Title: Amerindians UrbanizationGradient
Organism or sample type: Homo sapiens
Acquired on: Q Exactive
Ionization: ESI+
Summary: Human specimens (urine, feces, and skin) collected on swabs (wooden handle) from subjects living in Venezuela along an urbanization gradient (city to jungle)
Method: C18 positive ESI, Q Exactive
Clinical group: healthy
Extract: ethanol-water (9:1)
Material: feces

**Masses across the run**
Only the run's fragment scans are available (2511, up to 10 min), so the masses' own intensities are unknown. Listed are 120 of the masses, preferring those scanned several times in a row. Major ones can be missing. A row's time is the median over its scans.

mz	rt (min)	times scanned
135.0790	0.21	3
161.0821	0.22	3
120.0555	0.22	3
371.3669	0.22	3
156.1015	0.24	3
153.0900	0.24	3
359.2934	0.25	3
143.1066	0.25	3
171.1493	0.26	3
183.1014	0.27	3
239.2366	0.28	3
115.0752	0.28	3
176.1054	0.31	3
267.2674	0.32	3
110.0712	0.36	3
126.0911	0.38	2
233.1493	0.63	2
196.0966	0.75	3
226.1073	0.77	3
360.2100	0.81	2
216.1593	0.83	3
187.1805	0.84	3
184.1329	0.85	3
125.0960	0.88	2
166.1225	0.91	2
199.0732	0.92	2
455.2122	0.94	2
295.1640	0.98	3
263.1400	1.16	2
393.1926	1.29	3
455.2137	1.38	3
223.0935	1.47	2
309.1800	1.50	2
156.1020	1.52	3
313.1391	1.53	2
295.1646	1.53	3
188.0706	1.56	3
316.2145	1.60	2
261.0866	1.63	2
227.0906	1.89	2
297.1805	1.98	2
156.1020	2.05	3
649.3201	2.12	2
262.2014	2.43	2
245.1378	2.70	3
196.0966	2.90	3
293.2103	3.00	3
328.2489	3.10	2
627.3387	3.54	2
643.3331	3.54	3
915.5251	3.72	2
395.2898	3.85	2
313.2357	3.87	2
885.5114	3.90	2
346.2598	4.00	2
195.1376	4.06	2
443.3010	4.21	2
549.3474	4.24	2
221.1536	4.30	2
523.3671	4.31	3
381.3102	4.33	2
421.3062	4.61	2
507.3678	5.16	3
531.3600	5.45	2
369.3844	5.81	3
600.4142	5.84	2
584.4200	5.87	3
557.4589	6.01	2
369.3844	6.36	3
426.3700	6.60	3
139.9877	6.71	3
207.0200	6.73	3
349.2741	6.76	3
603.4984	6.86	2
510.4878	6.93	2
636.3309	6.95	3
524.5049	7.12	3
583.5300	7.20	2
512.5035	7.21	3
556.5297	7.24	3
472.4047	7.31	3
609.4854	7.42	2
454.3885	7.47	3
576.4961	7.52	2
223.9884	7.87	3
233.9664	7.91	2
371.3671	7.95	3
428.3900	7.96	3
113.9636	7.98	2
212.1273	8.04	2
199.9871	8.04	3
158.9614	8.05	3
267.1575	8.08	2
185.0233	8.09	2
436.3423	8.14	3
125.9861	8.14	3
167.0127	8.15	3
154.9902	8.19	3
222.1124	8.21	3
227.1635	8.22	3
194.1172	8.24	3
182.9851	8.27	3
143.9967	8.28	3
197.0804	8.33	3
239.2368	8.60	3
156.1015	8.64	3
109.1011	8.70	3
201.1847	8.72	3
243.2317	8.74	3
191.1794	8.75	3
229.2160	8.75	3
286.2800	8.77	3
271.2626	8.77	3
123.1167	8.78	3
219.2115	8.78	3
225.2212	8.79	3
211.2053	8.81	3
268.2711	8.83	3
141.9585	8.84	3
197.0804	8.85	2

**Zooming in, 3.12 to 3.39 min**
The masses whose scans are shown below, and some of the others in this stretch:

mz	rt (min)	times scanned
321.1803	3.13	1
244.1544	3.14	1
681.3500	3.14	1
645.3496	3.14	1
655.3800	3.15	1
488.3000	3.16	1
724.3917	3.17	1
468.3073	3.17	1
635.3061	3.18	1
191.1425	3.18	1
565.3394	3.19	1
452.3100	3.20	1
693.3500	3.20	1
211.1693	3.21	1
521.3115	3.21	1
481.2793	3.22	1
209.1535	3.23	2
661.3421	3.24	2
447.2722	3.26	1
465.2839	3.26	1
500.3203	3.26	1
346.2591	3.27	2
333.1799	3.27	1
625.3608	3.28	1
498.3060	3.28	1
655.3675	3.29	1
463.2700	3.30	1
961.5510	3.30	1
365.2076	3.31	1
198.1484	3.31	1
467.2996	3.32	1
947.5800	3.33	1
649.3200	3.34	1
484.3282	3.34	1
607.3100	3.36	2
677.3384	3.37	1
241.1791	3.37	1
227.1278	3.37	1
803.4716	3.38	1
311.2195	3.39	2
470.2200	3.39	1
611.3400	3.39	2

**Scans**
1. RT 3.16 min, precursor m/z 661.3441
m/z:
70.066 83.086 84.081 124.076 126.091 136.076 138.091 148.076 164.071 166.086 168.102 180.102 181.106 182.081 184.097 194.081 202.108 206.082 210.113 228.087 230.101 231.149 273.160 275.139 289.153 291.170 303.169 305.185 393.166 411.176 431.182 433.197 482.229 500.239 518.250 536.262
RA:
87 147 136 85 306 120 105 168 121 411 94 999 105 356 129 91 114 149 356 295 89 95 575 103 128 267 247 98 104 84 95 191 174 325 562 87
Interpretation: Tentative composition C33H49N4O10+. A better scan would help confirm this.
Peak assignments:
- 70.066: C4H8N+
- 83.086: C6H11+
- 84.081: C5H10N+
- 124.076: C7H10NO+
- 126.091: C7H12NO+
- 136.076: C8H10NO+
- 138.091: C8H12NO+
- 148.076: C9H10NO+
- 164.071: C9H10NO2+
- 166.086: C9H12NO2+
- 168.102: C9H14NO2+
- 180.102: C10H14NO2+
- 182.081: C9H12NO3+
- 184.097: C9H14NO3+
- 194.081: C10H12NO3+
- 202.108: C9H16NO4+
- 206.082: C11H12NO3+
- 210.113: C11H16NO3+
- 228.087: C10H14NO5+
- 230.101: C10H16NO5+
- 231.149: C14H19N2O+
- 273.160: C16H21N2O2+
- 275.139: C15H19N2O3+
- 289.153: C16H21N2O3+
- 291.170: C16H23N2O3+
- 303.169: C17H23N2O3+
- 305.185: C17H25N2O3+
- 393.166: C19H25N2O7+
- 431.182: C22H27N2O7+
- 433.197: C22H29N2O7+
- 482.229: C26H32N3O6+ loss of C7H17NO4
- 500.239: C26H34N3O7+ loss of C7H15NO3
- 518.250: C26H36N3O8+ loss of C7H13NO2

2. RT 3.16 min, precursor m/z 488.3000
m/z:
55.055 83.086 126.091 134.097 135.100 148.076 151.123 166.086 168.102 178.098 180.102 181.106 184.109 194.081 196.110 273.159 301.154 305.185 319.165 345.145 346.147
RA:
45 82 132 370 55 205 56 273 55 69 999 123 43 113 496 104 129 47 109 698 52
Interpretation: Tentative composition C28H42NO6+.
Peak assignments:
- 55.055: C4H7+
- 83.086: C6H11+
- 126.091: C7H12NO+
- 134.097: C9H12N+
- 148.076: C9H10NO+
- 166.086: C9H12NO2+
- 168.102: C9H14NO2+
- 180.102: C10H14NO2+
- 194.081: C10H12NO3+
- 196.110: C11H16O3+•
- 301.154: C14H23NO6+•

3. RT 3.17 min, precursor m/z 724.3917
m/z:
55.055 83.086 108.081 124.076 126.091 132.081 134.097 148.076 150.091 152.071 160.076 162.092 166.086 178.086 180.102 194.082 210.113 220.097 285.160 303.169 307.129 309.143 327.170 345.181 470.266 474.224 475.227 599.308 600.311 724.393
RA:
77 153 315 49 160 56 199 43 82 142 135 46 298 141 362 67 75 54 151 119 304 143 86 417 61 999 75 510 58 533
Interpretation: Tentative composition C38H54N5O9+.
Peak assignments:
- 55.055: C4H7+
- 83.086: C6H11+
- 108.081: C7H10N+
- 124.076: C7H10NO+
- 126.091: C7H12NO+
- 132.081: C9H10N+
- 134.097: C9H12N+
- 148.076: C9H10NO+
- 150.091: C9H12NO+
- 152.071: C8H10NO2+
- 160.076: C10H10NO+
- 162.092: C10H12NO+
- 166.086: C9H12NO2+
- 178.086: C10H12NO2+
- 180.102: C10H14NO2+
- 194.082: C10H12NO3+
- 210.113: C11H16NO3+
- 220.097: C12H14NO3+
- 285.160: C17H21N2O2+
- 303.169: C17H23N2O3+
- 307.129: C15H19N2O5+
- 309.143: C15H21N2O5+
- 327.170: C19H23N2O3+
- 345.181: C19H25N2O4+
- 474.224: C24H32N3O7+
- 724.393: C38H54N5O9+ (precursor)

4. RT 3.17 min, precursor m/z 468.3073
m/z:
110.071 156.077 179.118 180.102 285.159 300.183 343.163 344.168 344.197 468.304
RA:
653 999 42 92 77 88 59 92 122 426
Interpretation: Ion C24H42N3O6+, likely [M+H]+ of C24H41N3O6; structure open. Class: Carboxylic acids and derivatives.
Peak assignments:
- 110.071: C5H8N3+
- 156.077: C6H10N3O2+
- 179.118: C10H15N2O+
- 180.102: C10H14NO2+
- 300.183: C15H26NO5+ loss of C9H16N2O
- 344.197: C21H28O4+•
- 468.304: C24H42N3O6+ (precursor)

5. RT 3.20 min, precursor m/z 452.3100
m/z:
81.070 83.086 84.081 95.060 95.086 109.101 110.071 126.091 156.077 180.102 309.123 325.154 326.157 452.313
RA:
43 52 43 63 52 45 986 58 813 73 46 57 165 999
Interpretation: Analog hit: His-CA | CC(CCC(=O)NC(Cc1c[nH]cn1)C(=O)O)C1CCC2C3C(O)CC4CC(O)CCC4(C)C3CC(O)C12C | [M+H-H2O]+ | delta -76.0313 | -C6H4. 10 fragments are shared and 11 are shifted. That gives C24H42N3O5+. The scaffold is a hypothesis.
Peak assignments:
- 81.070: C6H9+
- 83.086: C6H11+
- 95.060: C5H7N2+
- 95.086: C7H11+
- 109.101: C8H13+
- 110.071: C5H8N3+
- 156.077: C6H10N3O2+
- 452.313: C24H42N3O5+ (precursor)

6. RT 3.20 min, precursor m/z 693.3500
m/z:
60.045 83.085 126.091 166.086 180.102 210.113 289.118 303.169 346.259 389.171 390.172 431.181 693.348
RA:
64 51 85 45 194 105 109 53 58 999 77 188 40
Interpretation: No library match. No formula scored well. By mass alone: 83.085 C6H11+, 60.045 C2H6NO+.

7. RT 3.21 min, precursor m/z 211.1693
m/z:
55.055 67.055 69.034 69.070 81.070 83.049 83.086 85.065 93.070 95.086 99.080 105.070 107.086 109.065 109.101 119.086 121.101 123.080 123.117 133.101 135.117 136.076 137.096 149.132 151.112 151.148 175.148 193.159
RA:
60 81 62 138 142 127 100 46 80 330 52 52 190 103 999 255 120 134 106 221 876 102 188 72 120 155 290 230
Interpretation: Ion C13H23O2+, likely [M+H]+ of C13H22O2; structure open.
Peak assignments:
- 55.055: C4H7+ loss of C9H16O2
- 67.055: C5H7+ loss of C8H16O2
- 69.034: C4H5O+ loss of C9H18O
- 69.070: C5H9+ loss of C8H14O2
- 81.070: C6H9+ loss of C7H14O2
- 83.049: C5H7O+ loss of C8H16O
- 83.086: C6H11+ loss of C7H12O2
- 85.065: C5H9O+ loss of C8H14O
- 93.070: C7H9+ loss of C6H14O2
- 95.086: C7H11+ loss of C6H12O2
- 99.080: C6H11O+ loss of C7H12O
- 105.070: C8H9+
- 107.086: C8H11+ loss of C5H12O2
- 109.065: C7H9O+ loss of C6H14O
- 109.101: C8H13+ loss of C5H10O2
- 123.080: C8H11O+ loss of C5H12O
- 123.117: C9H15+ loss of C4H8O2
- 133.101: C10H13+
- 137.096: C9H13O+ loss of C4H10O
- 149.132: C11H17+ loss of C2H6O2
- 151.112: C10H15O+ loss of C3H8O
- 151.148: C11H19+ loss of C2H4O2
- 175.148: C13H19+ loss of 2 H2O
- 193.159: C13H21O+ loss of H2O

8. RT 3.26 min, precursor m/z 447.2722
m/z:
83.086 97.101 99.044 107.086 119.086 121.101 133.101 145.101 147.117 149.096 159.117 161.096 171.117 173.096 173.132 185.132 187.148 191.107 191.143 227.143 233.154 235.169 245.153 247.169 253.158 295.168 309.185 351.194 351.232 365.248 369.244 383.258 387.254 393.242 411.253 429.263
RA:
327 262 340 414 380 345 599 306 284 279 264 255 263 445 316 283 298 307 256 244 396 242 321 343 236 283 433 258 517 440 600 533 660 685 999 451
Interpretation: The ion is C26H39O6+.
Peak assignments:
- 83.086: C6H11+
- 97.101: C7H13+
- 99.044: C5H7O2+
- 107.086: C8H11+
- 119.086: C9H11+
- 133.101: C10H13+
- 145.101: C11H13+
- 147.117: C11H15+
- 149.096: C10H13O+
- 159.117: C12H15+
- 161.096: C11H13O+
- 171.117: C13H15+
- 173.096: C12H13O+
- 173.132: C13H17+
- 185.132: C14H17+
- 187.148: C14H19+
- 191.107: C12H15O2+
- 191.143: C13H19O+
- 227.143: C16H19O+
- 233.154: C15H21O2+
- 235.169: C15H23O2+
- 245.153: C16H21O2+
- 247.169: C16H23O2+
- 253.158: C18H21O+ loss of C8H18O5
- 351.194: C23H27O3+
- 351.232: C24H31O2+
- 365.248: C25H33O2+
- 369.244: C24H33O3+ loss of C2H6O3
- 383.258: C25H35O3+ loss of CH2O2 + H2O
- 387.254: C24H35O4+ loss of C2H4O2
- 393.242: C26H33O3+ loss of 3 H2O
- 411.253: C26H35O4+ loss of 2 H2O
- 429.263: C26H37O5+ loss of H2O

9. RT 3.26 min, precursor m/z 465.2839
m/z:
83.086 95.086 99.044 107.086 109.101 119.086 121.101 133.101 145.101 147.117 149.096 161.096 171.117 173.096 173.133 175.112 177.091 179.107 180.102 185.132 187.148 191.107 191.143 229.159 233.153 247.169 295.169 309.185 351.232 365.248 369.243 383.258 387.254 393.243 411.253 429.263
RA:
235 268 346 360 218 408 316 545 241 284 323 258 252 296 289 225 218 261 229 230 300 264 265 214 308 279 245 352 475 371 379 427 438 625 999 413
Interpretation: Ion C26H41O7+, likely [M+H]+ of C26H40O7; structure open.
Peak assignments:
- 83.086: C6H11+
- 95.086: C7H11+
- 99.044: C5H7O2+
- 107.086: C8H11+
- 109.101: C8H13+
- 119.086: C9H11+
- 133.101: C10H13+
- 145.101: C11H13+
- 147.117: C11H15+
- 149.096: C10H13O+
- 161.096: C11H13O+
- 171.117: C13H15+
- 173.096: C12H13O+
- 173.133: C13H17+
- 175.112: C12H15O+
- 177.091: C11H13O2+
- 179.107: C11H15O2+
- 185.132: C14H17+
- 187.148: C14H19+
- 191.107: C12H15O2+
- 191.143: C13H19O+
- 229.159: C16H21O+
- 233.153: C15H21O2+
- 247.169: C16H23O2+
- 351.232: C24H31O2+
- 365.248: C25H33O2+
- 369.243: C24H33O3+
- 383.258: C25H35O3+
- 387.254: C24H35O4+ loss of C2H6O3
- 393.243: C26H33O3+
- 411.253: C26H35O4+ loss of 3 H2O
- 429.263: C26H37O5+ loss of 2 H2O

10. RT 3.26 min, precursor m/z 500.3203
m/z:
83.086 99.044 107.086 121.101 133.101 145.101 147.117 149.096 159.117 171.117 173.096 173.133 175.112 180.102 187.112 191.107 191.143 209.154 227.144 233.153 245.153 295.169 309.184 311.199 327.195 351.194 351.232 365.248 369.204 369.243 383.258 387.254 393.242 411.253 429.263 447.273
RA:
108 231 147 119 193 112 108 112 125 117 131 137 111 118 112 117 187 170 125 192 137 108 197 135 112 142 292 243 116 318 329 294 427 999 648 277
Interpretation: Ion C26H46NO8+, likely [M+NH4]+ of C26H42O8; structure open.
Peak assignments:
- 83.086: C6H11+
- 99.044: C5H7O2+
- 107.086: C8H11+
- 133.101: C10H13+
- 145.101: C11H13+
- 147.117: C11H15+
- 149.096: C10H13O+
- 159.117: C12H15+
- 171.117: C13H15+
- 173.096: C12H13O+
- 173.133: C13H17+
- 175.112: C12H15O+
- 180.102: C10H14NO2+
- 187.112: C13H15O+
- 191.107: C12H15O2+
- 191.143: C13H19O+
- 209.154: C13H21O2+
- 227.144: C16H19O+
- 233.153: C15H21O2+
- 245.153: C16H21O2+
- 351.232: C24H31O2+
- 365.248: C25H33O2+
- 369.204: C23H29O4+
- 369.243: C24H33O3+
- 383.258: C25H35O3+
- 387.254: C24H35O4+
- 411.253: C26H35O4+
- 429.263: C26H37O5+
- 447.273: C26H39O6+ loss of 2 H2O + NH3

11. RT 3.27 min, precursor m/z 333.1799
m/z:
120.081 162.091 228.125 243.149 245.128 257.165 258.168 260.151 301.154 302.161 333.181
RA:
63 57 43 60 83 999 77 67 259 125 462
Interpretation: Ion C18H25N2O4+, likely [M+H]+ of C18H24N2O4; structure open.
Peak assignments:
- 120.081: C8H10N+
- 162.091: C10H12NO+ loss of C8H13NO3
- 243.149: C15H19N2O+ loss of C3H6O3
- 245.128: C14H17N2O2+ loss of C4H8O2
- 257.165: C16H21N2O+ loss of C2H4O3
- 301.154: C17H21N2O3+ loss of CH4O
- 302.161: C17H22N2O3+•
- 333.181: C18H25N2O4+ (precursor)

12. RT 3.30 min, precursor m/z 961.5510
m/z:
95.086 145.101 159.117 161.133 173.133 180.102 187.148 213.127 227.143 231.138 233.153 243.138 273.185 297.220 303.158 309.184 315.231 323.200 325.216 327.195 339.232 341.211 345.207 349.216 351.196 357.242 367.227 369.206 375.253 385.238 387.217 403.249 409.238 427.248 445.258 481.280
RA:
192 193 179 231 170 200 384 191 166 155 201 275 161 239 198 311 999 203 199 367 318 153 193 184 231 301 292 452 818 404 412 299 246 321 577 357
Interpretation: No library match. No formula scored well. By mass alone: 173.133 C13H17+, 161.133 C12H17+, 159.117 C12H15+, 145.101 C11H13+, 95.086 C7H11+.

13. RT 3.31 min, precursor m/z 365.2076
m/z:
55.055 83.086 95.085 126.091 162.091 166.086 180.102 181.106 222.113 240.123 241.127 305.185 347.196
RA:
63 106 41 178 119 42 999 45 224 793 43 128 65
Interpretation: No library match. Formula candidates: C19H29N2O5+, score 0.64. If right, neutral C19H28N2O5, [M+H]+. If C19H29N2O5+: fragment formulas: 347.196 C19H27N2O4+, 305.185 C17H25N2O3+, 240.123 C12H18NO4+, 222.113 C12H16NO3+, 180.102 C10H14NO2+, 166.086 C9H12NO2+, 162.091 C10H12NO+, 126.091 C7H12NO+, 95.085 C7H11+, 83.086 C6H11+, 55.055 C4H7+. Losses from the precursor: C2H4O2 to 305.185.

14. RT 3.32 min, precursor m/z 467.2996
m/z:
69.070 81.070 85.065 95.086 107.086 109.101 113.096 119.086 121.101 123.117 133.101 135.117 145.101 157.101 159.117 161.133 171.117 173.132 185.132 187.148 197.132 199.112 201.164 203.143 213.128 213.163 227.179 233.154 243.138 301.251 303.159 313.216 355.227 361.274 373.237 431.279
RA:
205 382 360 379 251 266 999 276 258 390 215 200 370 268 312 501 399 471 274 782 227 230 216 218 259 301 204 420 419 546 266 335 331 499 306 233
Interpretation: The ion is C26H43O7+.
Peak assignments:
- 69.070: C5H9+
- 81.070: C6H9+
- 85.065: C5H9O+
- 95.086: C7H11+
- 107.086: C8H11+
- 109.101: C8H13+
- 113.096: C7H13O+
- 119.086: C9H11+
- 123.117: C9H15+
- 133.101: C10H13+
- 145.101: C11H13+
- 157.101: C12H13+
- 159.117: C12H15+
- 161.133: C12H17+
- 171.117: C13H15+
- 173.132: C13H17+
- 185.132: C14H17+
- 187.148: C14H19+
- 197.132: C15H17+
- 199.112: C14H15O+
- 201.164: C15H21+
- 203.143: C14H19O+
- 213.128: C15H17O+
- 213.163: C16H21+
- 227.179: C17H23+
- 233.154: C15H21O2+
- 243.138: C16H19O2+
- 301.251: C21H33O+ loss of C5H10O6
- 355.227: C23H31O3+
- 361.274: C23H37O3+ loss of C3H6O4
- 373.237: C23H33O4+
- 431.279: C26H39O5+ loss of 2 H2O

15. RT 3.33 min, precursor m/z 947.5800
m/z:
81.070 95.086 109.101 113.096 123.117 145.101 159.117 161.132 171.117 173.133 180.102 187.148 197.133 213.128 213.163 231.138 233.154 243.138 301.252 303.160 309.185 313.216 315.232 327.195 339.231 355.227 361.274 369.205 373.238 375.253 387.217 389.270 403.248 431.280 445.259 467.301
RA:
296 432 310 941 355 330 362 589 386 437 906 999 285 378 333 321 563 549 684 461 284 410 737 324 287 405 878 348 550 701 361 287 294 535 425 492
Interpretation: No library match. No formula scored well. By mass alone: 173.133 C13H17+, 171.117 C13H15+, 161.132 C12H17+, 159.117 C12H15+, 145.101 C11H13+, 123.117 C9H15+, 109.101 C8H13+, 95.086 C7H11+, 81.070 C6H9+.

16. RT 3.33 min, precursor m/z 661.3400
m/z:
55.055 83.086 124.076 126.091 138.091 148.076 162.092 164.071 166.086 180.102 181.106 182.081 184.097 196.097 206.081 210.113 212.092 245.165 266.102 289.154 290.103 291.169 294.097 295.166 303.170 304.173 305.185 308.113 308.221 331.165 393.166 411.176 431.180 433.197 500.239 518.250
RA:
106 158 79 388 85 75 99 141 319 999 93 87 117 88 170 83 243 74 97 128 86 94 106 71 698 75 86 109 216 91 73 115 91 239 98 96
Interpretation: Tentative composition C33H49N4O10+.
Peak assignments:
- 55.055: C4H7+
- 83.086: C6H11+
- 124.076: C7H10NO+
- 126.091: C7H12NO+
- 138.091: C8H12NO+
- 148.076: C9H10NO+
- 162.092: C10H12NO+
- 164.071: C9H10NO2+
- 166.086: C9H12NO2+
- 180.102: C10H14NO2+
- 182.081: C9H12NO3+
- 184.097: C9H14NO3+
- 196.097: C10H14NO3+
- 206.081: C11H12NO3+
- 210.113: C11H16NO3+
- 212.092: C10H14NO4+
- 245.165: C15H21N2O+
- 266.102: C13H16NO5+
- 289.154: C16H21N2O3+
- 290.103: C15H16NO5+
- 291.169: C16H23N2O3+
- 294.097: C14H16NO6+
- 295.166: C15H23N2O4+
- 303.170: C17H23N2O3+
- 305.185: C17H25N2O3+
- 308.113: C15H18NO6+
- 308.221: C18H30NO3+
- 331.165: C18H23N2O4+
- 393.166: C19H25N2O7+
- 411.176: C19H27N2O8+
- 433.197: C22H29N2O7+
- 500.239: C26H34N3O7+ loss of C7H15NO3

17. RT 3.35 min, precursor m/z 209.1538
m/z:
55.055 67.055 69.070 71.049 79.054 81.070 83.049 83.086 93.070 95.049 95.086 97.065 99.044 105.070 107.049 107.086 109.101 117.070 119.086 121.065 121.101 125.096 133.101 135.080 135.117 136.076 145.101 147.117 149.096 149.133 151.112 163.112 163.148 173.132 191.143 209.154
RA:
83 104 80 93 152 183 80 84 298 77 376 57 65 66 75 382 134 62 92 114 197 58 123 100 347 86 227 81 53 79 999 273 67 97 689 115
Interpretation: The ion is C13H21O2+.
Peak assignments:
- 55.055: C4H7+ loss of C9H14O2
- 67.055: C5H7+ loss of C8H14O2
- 69.070: C5H9+ loss of C8H12O2
- 71.049: C4H7O+ loss of C9H14O
- 79.054: C6H7+ loss of C7H14O2
- 81.070: C6H9+ loss of C7H12O2
- 83.049: C5H7O+ loss of C8H14O
- 83.086: C6H11+ loss of C7H10O2
- 93.070: C7H9+ loss of C6H12O2
- 95.049: C6H7O+ loss of C7H14O
- 95.086: C7H11+ loss of C6H10O2
- 97.065: C6H9O+ loss of C7H12O
- 99.044: C5H7O2+ loss of C8H14
- 105.070: C8H9+ loss of C5H12O2
- 107.049: C7H7O+ loss of C6H14O
- 107.086: C8H11+ loss of C5H10O2
- 109.101: C8H13+ loss of C5H8O2
- 119.086: C9H11+ loss of C4H10O2
- 121.065: C8H9O+ loss of C5H12O
- 125.096: C8H13O+ loss of C5H8O
- 133.101: C10H13+ loss of C3H8O2
- 135.080: C9H11O+ loss of C4H10O
- 145.101: C11H13+
- 147.117: C11H15+ loss of C2H6O2
- 149.096: C10H13O+ loss of C3H8O
- 149.133: C11H17+ loss of C2H4O2
- 151.112: C10H15O+ loss of C3H6O
- 163.112: C11H15O+ loss of C2H6O
- 163.148: C12H19+ loss of CH2O2
- 173.132: C13H17+ loss of 2 H2O
- 191.143: C13H19O+ loss of H2O
- 209.154: C13H21O2+ (precursor)

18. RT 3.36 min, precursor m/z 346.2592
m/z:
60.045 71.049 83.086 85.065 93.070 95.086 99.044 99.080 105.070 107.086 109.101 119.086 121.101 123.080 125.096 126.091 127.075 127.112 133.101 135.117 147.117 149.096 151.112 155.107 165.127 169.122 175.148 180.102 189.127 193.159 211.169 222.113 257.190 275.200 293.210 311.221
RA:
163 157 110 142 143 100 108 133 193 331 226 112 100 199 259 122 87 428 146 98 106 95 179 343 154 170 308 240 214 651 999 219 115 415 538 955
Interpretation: The ion is C18H36NO5+.
Peak assignments:
- 71.049: C4H7O+
- 83.086: C6H11+
- 85.065: C5H9O+
- 93.070: C7H9+
- 95.086: C7H11+
- 99.044: C5H7O2+
- 99.080: C6H11O+
- 105.070: C8H9+
- 107.086: C8H11+
- 109.101: C8H13+
- 119.086: C9H11+
- 123.080: C8H11O+
- 125.096: C8H13O+
- 127.075: C7H11O2+
- 127.112: C8H15O+
- 133.101: C10H13+
- 147.117: C11H15+
- 149.096: C10H13O+
- 151.112: C10H15O+
- 155.107: C9H15O2+ loss of C9H21NO3
- 165.127: C11H17O+
- 169.122: C10H17O2+ loss of C8H19NO3
- 175.148: C13H19+
- 180.102: C10H14NO2+
- 189.127: C13H17O+
- 211.169: C13H23O2+ loss of C5H13NO3
- 257.190: C18H25O+
- 275.200: C18H27O2+
- 293.210: C18H29O3+ loss of 2 H2O + NH3
- 311.221: C18H31O4+ loss of H2O + NH3

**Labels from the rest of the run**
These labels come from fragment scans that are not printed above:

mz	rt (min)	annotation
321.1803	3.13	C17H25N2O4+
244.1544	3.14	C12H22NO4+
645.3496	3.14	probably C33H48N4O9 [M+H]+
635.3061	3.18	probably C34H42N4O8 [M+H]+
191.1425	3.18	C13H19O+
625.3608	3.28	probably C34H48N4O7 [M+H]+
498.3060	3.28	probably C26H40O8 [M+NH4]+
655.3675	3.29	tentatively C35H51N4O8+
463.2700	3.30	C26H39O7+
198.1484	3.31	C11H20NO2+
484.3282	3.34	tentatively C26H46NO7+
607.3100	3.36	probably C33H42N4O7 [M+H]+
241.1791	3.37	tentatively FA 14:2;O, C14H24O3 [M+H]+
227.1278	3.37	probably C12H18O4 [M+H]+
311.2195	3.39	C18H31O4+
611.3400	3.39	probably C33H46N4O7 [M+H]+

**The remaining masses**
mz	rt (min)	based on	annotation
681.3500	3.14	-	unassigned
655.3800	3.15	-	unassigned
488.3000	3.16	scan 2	tentatively C28H42NO6+
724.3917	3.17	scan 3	tentatively C38H54N5O9+
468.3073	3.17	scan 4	probably C24H41N3O6 [M+H]+
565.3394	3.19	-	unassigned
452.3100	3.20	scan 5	C24H42N3O5+
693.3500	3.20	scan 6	unassigned
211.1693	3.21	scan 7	probably C13H22O2 [M+H]+
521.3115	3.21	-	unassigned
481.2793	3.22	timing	probably [M+H]+ of the molecule that gives 498.3060 (C26H40O8)
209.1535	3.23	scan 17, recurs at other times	C13H21O2+ (perhaps background, or a peak's tail)
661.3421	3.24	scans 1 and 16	tentatively C33H49N4O10+
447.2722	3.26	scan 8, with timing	probably [M+H-H2O]+ of the molecule that gives 465.2839 (C26H40O7)
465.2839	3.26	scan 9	probably C26H40O7 [M+H]+
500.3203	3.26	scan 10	probably C26H42O8 [M+NH4]+
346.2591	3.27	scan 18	C18H36NO5+
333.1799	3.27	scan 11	probably C18H24N2O4 [M+H]+
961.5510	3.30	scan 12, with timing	probably [2M+H]+ of the molecule that gives 498.3060 (C26H40O8)
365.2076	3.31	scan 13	unassigned
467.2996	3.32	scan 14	C26H43O7+
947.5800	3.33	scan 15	unassigned
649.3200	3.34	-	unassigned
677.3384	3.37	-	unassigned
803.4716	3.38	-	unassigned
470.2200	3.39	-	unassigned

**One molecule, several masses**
- At 3.26 min, 2 masses probably come from one molecule, C26H40O7: 465.2839 [M+H]+ and 447.2722 [M+H-H2O]+.
- At 3.28 min, 3 masses probably come from one molecule, C26H40O8: 498.3060 [M+NH4]+, 481.2793 [M+H]+ and 961.5510 [2M+H]+.